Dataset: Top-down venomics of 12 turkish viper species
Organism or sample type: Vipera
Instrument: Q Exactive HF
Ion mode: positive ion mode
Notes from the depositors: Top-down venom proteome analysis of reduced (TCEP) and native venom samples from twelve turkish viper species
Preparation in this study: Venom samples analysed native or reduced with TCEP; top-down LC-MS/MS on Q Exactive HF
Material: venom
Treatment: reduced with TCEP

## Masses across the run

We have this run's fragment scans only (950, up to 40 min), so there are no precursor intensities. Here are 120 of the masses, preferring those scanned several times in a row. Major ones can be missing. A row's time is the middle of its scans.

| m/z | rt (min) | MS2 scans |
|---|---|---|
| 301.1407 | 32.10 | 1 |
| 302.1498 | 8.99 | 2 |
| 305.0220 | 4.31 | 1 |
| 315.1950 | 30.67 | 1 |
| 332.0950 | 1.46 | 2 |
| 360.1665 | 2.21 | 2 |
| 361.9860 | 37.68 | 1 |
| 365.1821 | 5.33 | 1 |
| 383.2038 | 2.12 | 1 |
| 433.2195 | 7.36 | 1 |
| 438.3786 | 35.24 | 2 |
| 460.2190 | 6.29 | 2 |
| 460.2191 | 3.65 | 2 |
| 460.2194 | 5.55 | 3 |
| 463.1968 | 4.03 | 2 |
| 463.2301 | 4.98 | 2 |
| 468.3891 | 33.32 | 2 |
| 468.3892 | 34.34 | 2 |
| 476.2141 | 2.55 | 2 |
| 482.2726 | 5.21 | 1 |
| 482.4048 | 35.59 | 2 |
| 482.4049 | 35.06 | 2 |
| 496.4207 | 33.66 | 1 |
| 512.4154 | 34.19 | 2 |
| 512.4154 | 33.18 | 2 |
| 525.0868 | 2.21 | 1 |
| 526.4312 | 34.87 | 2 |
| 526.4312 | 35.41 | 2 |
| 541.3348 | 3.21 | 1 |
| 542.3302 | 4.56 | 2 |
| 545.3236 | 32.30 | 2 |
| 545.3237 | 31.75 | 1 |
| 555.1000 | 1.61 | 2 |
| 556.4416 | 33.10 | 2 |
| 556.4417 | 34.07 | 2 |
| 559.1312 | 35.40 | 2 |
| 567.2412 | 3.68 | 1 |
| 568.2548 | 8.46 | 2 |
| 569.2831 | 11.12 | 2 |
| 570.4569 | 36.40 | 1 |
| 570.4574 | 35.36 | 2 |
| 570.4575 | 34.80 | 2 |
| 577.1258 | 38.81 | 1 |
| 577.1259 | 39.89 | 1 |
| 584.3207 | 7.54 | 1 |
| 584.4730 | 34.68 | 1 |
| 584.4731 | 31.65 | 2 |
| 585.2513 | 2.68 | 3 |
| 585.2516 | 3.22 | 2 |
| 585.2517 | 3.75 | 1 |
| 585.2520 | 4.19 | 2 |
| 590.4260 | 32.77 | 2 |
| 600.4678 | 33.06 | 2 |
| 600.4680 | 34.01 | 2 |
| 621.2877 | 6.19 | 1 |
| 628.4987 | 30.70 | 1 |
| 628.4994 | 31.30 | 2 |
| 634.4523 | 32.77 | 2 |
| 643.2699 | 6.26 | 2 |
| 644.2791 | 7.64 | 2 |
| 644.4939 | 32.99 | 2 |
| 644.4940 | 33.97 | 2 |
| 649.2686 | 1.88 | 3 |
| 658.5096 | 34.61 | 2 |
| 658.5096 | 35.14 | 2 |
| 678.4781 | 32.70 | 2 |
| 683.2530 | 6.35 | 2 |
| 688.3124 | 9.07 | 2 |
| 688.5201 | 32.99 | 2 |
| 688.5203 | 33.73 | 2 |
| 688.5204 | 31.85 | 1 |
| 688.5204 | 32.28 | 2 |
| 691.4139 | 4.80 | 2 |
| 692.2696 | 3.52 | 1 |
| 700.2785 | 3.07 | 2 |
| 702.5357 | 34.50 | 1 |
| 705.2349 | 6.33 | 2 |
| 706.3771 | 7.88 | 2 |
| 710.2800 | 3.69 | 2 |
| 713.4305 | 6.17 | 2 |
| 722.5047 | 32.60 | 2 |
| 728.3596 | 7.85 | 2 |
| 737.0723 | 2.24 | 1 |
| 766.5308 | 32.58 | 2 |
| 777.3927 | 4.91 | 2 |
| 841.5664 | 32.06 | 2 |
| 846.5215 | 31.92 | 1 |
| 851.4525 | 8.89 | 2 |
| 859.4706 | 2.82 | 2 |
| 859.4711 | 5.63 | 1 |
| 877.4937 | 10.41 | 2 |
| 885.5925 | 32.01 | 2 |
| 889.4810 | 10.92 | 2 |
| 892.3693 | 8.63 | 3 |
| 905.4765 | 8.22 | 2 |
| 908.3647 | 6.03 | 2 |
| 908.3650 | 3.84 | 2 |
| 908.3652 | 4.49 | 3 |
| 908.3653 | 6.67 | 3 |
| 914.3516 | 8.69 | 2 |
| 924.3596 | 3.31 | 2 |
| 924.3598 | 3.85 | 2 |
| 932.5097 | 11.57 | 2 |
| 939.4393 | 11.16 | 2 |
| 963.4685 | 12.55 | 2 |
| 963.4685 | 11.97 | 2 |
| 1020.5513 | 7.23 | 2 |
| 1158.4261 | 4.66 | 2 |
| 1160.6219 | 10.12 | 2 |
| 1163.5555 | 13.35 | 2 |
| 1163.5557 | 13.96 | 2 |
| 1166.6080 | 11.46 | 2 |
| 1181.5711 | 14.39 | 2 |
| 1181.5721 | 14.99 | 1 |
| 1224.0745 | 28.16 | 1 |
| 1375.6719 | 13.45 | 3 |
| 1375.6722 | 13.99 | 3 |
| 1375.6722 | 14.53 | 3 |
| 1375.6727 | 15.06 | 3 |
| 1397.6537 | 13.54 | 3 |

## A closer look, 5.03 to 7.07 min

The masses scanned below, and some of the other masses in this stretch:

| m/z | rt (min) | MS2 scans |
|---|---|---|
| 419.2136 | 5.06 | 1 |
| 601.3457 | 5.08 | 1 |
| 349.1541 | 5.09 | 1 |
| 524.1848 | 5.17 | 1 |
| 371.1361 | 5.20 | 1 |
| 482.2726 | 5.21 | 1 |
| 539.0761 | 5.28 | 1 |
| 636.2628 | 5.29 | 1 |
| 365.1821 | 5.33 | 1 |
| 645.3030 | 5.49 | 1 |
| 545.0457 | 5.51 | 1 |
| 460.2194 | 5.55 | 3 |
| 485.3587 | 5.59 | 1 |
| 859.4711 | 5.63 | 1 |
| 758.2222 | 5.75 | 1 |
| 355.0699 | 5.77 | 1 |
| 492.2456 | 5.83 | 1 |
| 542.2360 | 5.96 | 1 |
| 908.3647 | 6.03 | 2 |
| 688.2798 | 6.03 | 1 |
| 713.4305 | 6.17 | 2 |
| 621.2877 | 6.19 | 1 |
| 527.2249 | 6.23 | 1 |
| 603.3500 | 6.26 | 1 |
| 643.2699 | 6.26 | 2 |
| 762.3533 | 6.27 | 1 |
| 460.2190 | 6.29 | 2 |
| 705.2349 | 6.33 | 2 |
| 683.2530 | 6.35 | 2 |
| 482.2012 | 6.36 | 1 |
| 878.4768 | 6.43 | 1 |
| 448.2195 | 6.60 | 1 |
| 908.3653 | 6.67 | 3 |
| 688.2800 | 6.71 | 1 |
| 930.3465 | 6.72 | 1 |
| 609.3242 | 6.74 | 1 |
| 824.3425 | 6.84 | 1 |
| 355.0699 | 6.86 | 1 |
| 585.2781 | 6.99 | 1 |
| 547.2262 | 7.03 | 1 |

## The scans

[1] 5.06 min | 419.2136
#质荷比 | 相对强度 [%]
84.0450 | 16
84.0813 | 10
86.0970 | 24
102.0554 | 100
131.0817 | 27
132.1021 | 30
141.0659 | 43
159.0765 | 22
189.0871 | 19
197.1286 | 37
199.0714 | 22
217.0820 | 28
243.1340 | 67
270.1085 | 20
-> Fragment formulas: 243.1340 C11H19N2O4+, 197.1286 C10H17N2O2+, 141.0659 C6H9N2O2+, 102.0554 C4H8NO2+. C17H31N4O8+; most likely C17H30N4O8 as [M+H]+. No structure assigned. Likely class: Polypeptides.

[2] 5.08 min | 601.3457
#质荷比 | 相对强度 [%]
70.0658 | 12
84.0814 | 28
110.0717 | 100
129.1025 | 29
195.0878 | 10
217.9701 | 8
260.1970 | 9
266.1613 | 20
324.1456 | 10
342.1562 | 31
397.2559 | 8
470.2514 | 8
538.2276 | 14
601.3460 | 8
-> Assigned product ions: 342.1562 C17H20N5O3+, 110.0717 C5H8N3+. C29H45N8O6+; most likely C29H44N8O6 as [M+H]+. No structure assigned. Likely class: Polypeptides.

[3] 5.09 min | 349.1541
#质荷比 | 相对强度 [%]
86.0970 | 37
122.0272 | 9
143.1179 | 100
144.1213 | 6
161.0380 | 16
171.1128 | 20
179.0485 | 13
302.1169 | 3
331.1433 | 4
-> Assigned product ions: 171.1128 C8H15N2O2+, 161.0380 C5H9N2O2S+, 143.1179 C7H15N2O+, 86.0970 C5H12N+. C13H25N4O5S+; most likely C13H24N4O5S as [M+H]+. No structure assigned.
Possible structures for C13H24N4O5S [M+H]+ (probability): CC(C)CC(NC(=O)CN)C(=O)NCC(=O)NC(CS)C(=O)O (in silico): 7%; CCC(C)C(NC(=O)CN)C(=O)NCC(=O)NC(CS)C(=O)O (in silico): 6%; other: 87%

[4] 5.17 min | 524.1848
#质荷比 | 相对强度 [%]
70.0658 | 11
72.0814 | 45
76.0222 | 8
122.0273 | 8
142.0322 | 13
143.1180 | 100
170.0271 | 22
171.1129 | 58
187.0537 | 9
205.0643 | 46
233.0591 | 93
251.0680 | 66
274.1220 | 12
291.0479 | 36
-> Low-mass fragments fit 72.0814 C4H10N+, 70.0658 C4H8N+. Ranked ion formulas (unconfirmed): C27H30N3O6S+ 0.23.

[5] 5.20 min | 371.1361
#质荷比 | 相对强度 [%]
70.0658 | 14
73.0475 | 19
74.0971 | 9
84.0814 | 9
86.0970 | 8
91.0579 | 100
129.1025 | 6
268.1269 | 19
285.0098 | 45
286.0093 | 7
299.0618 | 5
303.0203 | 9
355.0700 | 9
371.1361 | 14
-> Low-mass fragments fit 129.1025 C6H13N2O+, 86.0970 C5H12N+, 84.0814 C5H10N+, 74.0971 C4H12N+, 70.0658 C4H8N+.

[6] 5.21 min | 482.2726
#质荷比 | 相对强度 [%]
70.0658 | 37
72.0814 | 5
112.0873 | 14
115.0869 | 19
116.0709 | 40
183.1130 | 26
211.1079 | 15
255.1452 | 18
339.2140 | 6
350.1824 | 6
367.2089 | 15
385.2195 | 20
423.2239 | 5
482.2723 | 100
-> C21H36N7O6+; most likely C21H35N7O6 as [M+H]+. No structure assigned. A better scan would help confirm this.

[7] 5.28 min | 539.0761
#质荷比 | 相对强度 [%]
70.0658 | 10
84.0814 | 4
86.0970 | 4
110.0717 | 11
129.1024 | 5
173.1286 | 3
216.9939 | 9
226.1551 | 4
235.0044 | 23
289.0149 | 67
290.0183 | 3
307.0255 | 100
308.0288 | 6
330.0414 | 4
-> Low-mass fragments fit 129.1024 C6H13N2O+, 110.0717 C5H8N3+, 70.0658 C4H8N+.

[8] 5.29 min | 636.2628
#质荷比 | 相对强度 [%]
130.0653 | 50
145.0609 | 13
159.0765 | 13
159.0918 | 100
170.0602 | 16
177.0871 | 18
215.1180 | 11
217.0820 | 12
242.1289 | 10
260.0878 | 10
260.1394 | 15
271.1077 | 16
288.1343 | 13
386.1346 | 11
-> Low-mass fragments fit 159.0918 C10H11N2+, 159.0765 C6H11N2O3+, 145.0609 C5H9N2O3+, 130.0653 C9H8N+. Possible markers: 159.0918 (tryptophan immonium), 130.0653 (indole methylene).

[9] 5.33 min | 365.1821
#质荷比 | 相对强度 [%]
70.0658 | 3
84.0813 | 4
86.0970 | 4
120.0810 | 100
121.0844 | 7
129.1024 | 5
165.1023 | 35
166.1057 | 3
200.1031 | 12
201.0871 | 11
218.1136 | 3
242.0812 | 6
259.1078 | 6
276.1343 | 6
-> [M+H]+ of C17H24N4O5; a weak lead is Phe-Gln-Ala, CC(NC(=O)C(CCC(N)=O)NC(=O)C(N)Cc1ccccc1)C(=O)O or something close to it.

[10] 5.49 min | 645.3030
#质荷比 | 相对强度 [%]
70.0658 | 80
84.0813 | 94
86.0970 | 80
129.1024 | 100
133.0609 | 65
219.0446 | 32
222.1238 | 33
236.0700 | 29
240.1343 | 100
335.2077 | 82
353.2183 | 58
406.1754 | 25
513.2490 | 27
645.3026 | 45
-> Low-mass fragments fit 129.1024 C6H13N2O+, 86.0970 C5H12N+, 84.0813 C5H10N+, 70.0658 C4H8N+. Possible markers: 86.0970 (leucine or isoleucine immonium), 84.0813 (lysine or pipecolate immonium), 70.0658 (proline immonium). Ranked ion formulas (unconfirmed): C34H41N6O7+ 0.28.

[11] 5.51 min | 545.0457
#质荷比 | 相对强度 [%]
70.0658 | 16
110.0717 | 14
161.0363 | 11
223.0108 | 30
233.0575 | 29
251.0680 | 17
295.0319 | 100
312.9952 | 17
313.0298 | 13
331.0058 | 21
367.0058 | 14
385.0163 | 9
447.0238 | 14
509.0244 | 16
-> Level 4: C16H10F2N8O12 | [M+H]+.

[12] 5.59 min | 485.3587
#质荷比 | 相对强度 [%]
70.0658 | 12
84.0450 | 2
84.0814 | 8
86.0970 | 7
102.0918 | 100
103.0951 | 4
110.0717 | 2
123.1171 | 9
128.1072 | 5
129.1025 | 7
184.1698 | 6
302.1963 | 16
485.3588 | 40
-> Peaks explained: 302.1963 C15H28NO5+, 102.0918 C5H12NO+. Likely CC1(C)CC(OC(=O)CCC(=O)OC2CC(C)(C)N(CCO)C(C)(C)C2)CC(C)(C)N1CCO (C26H48N2O6, [M+H]+). Likely class: Piperidines.
Possible structures for C26H48N2O6 [M+H]+ (probability): CC1(C)CC(OC(=O)CCC(=O)OC2CC(C)(C)N(CCO)C(C)(C)C2)CC(C)(C)N1CCO: 70%; CCON1C(C)(C)CC(OC(=O)CCC(=O)OC2CC(C)(C)N(OCC)C(C)(C)C2)CC1(C)C: 4%; other: 26%

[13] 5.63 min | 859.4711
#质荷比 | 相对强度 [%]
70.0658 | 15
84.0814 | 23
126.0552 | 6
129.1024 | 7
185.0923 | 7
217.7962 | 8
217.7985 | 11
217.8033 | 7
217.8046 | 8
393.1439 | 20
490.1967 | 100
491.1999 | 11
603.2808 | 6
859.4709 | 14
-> Fragments: 129.1024 C6H13N2O+, 84.0814 C5H10N+, 70.0658 C4H8N+. Tentative composition C37H67N10O11S+.

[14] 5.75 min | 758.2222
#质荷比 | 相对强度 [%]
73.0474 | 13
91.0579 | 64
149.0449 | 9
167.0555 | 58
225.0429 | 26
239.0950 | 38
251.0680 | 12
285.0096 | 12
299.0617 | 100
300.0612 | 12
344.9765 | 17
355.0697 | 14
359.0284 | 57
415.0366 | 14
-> Reads as siloxane background ion.

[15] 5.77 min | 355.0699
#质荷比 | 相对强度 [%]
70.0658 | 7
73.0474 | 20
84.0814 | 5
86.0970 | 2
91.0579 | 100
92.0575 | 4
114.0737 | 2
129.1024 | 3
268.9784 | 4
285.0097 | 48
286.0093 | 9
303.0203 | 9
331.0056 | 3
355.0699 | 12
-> Reads as siloxane background ion.

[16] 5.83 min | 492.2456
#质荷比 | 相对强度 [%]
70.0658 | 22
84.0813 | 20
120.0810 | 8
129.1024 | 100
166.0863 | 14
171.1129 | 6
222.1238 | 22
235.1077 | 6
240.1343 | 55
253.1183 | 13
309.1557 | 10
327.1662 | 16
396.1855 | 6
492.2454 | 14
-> Fragments: 327.1662 C14H23N4O5+, 240.1343 C11H18N3O3+, 222.1238 C11H16N3O2+, 129.1024 C6H13N2O+, 84.0813 C5H10N+, 70.0658 C4H8N+. C23H34N5O7+; most likely C23H33N5O7 as [M+H]+. No structure assigned.

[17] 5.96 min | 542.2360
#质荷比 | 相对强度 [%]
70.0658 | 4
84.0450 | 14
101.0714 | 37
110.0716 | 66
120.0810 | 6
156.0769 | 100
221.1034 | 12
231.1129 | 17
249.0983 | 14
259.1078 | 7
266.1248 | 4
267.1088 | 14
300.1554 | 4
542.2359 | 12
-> Fragments: 156.0769 C6H10N3O2+, 110.0716 C5H8N3+. C25H32N7O7+; most likely C25H31N7O7 as [M+H]+. No structure assigned.

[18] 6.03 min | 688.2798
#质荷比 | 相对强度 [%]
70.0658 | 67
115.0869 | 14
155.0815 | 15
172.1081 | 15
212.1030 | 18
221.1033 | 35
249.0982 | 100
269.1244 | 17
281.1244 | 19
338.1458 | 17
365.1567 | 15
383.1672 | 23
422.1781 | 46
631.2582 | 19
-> Peaks explained: 631.2582 C26H35N10O9+, 212.1030 C9H14N3O3+, 172.1081 C7H14N3O2+, 155.0815 C7H11N2O2+, 115.0869 C5H11N2O+, 70.0658 C4H8N+. Tentative composition C28H38N11O10+.

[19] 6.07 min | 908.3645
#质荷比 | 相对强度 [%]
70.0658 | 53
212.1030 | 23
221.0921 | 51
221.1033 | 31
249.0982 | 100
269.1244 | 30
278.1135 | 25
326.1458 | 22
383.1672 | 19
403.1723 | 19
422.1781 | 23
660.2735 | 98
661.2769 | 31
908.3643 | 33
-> Low-mass fragments fit 70.0658 C4H8N+. Possible markers: 70.0658 (proline immonium).

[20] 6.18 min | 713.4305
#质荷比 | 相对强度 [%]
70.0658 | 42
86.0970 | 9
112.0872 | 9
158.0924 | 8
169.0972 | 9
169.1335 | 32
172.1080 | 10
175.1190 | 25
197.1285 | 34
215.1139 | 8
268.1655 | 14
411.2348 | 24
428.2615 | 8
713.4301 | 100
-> Assigned product ions: 197.1285 C10H17N2O2+, 70.0658 C4H8N+. C31H57N10O9+; most likely C31H56N10O9 as [M+H]+. No structure assigned. Likely class: Polypeptides.

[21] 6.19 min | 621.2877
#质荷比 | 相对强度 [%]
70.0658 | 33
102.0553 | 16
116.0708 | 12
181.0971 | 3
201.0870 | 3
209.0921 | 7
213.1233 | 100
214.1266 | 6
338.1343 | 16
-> Assigned product ions: 213.1233 C10H17N2O3+, 102.0553 C4H8NO2+, 70.0658 C4H8N+. C28H41N6O10+; most likely C28H40N6O10 as [M+H]+. No structure assigned. Likely class: Polypeptides.
Possible structures for C28H40N6O10 [M+H]+ (probability): CC(NC(=O)C(CCC(=O)O)NC(=O)C1CCCN1C(=O)C1CCC(=O)N1)C(=O)N1CCCC1C(=O)N1CCCC1C(=O)O (in silico): 16%; other: 84%

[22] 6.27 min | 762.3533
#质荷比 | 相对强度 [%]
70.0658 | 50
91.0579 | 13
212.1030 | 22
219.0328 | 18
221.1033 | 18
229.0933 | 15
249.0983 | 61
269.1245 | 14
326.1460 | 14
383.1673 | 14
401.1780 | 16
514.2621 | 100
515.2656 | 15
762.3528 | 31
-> Low-mass fragments fit 70.0658 C4H8N+. Possible markers: 70.0658 (proline immonium).

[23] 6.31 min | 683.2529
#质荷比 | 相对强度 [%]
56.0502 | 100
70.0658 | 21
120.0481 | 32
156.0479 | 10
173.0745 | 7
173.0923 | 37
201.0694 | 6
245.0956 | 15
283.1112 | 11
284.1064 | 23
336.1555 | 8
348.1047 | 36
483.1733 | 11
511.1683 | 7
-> Low-mass fragments fit 173.0923 C7H13N2O3+, 70.0658 C4H8N+, 56.0502 C3H6N+. Possible markers: 70.0658 (proline immonium).

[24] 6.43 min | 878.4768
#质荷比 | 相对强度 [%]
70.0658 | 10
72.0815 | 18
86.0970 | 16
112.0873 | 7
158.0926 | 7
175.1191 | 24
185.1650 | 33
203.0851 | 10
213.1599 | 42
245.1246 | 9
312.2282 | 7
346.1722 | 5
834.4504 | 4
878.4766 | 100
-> Tentative composition C44H64N9O10+. The call may need more than this one scan.

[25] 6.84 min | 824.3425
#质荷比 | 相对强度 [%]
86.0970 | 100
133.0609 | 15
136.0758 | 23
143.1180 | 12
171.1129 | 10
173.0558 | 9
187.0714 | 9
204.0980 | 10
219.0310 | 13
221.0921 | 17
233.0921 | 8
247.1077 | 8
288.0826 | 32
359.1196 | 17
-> Low-mass fragments fit 173.0558 C6H9N2O4+, 86.0970 C5H12N+. Possible markers: 86.0970 (leucine or isoleucine immonium).

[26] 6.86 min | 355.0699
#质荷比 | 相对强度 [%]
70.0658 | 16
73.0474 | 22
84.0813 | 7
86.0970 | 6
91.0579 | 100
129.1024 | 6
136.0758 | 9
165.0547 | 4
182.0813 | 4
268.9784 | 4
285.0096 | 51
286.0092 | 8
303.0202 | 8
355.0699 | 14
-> Reads as siloxane background ion.

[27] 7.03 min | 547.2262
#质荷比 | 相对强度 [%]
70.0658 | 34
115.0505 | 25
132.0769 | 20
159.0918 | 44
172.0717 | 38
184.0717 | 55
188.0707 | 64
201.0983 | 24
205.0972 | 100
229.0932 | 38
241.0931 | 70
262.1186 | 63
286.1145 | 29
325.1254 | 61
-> Low-mass fragments fit 172.0717 C6H10N3O3+, 159.0918 C10H11N2+, 115.0505 C4H7N2O2+, 70.0658 C4H8N+. Possible markers: 159.0918 (tryptophan immonium), 70.0658 (proline immonium). Ranked ion formulas (unconfirmed): C23H31N8O8+ 0.21.

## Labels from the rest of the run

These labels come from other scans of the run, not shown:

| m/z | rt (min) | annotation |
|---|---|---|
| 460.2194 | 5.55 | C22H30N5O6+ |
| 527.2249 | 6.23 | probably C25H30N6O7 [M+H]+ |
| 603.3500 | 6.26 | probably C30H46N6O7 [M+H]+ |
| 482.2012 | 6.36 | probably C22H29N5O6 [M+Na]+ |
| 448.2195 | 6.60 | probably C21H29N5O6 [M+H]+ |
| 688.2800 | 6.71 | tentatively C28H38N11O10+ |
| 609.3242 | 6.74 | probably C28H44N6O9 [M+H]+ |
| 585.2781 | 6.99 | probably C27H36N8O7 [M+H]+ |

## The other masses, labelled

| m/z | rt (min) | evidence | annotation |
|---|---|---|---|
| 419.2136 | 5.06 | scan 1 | probably C17H30N4O8 [M+H]+ |
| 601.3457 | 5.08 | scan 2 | probably C29H44N8O6 [M+H]+ |
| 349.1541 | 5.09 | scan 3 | probably C13H24N4O5S [M+H]+ |
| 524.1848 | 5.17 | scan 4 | no label |
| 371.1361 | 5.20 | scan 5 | no label |
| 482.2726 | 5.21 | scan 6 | probably C21H35N7O6 [M+H]+ |
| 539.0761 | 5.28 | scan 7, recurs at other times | no label (perhaps background, or a peak's tail) |
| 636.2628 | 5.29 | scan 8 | no label |
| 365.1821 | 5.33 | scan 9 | tentatively Phe-Gln-Ala or an isomer, C17H24N4O5 [M+H]+ |
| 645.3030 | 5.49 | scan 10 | no label |
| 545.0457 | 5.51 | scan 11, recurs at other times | probably C16H10F2N8O12 [M+H]+ (perhaps background, or a peak's tail) |
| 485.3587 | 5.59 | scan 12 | likely CC1(C)CC(OC(=O)CCC(=O)OC2CC(C)(C)N(CCO)C(C)(C)C2)CC(C)(C)N1CCO, C26H48N2O6 [M+H]+, usually a lab contaminant |
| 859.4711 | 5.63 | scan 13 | tentatively C37H67N10O11S+ |
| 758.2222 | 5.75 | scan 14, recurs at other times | probably a siloxane background ion (perhaps background, or a peak's tail) |
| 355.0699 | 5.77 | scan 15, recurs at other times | probably a siloxane background ion (perhaps background, or a peak's tail) |
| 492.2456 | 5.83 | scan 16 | probably C23H33N5O7 [M+H]+ |
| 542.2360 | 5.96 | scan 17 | probably C25H31N7O7 [M+H]+ |
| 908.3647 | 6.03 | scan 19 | no label |
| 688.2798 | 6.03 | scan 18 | tentatively C28H38N11O10+ |
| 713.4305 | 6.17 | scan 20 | probably C31H56N10O9 [M+H]+ |
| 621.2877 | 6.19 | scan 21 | probably C28H40N6O10 [M+H]+ |
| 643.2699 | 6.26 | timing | probably [M+Na]+ of the molecule that gives 621.2877 (C28H40N6O10) |
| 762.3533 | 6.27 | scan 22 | no label |
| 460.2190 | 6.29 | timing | probably [M+H]+ of the molecule that gives 482.2012 (C22H29N5O6) |
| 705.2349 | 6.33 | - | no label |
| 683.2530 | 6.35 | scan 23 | no label |
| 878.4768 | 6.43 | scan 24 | tentatively C44H64N9O10+ |
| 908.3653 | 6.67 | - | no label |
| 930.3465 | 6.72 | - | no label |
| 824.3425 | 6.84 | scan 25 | no label |
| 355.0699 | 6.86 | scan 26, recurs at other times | probably a siloxane background ion (perhaps background, or a peak's tail) |
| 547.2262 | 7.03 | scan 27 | no label |

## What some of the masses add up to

- At 6.19 min, 2 masses probably come from one molecule, C28H40N6O10: 621.2877 [M+H]+ and 643.2699 [M+Na]+.
- At 6.36 min, 2 masses probably come from one molecule, C22H29N5O6: 482.2012 [M+Na]+ and 460.2190 [M+H]+.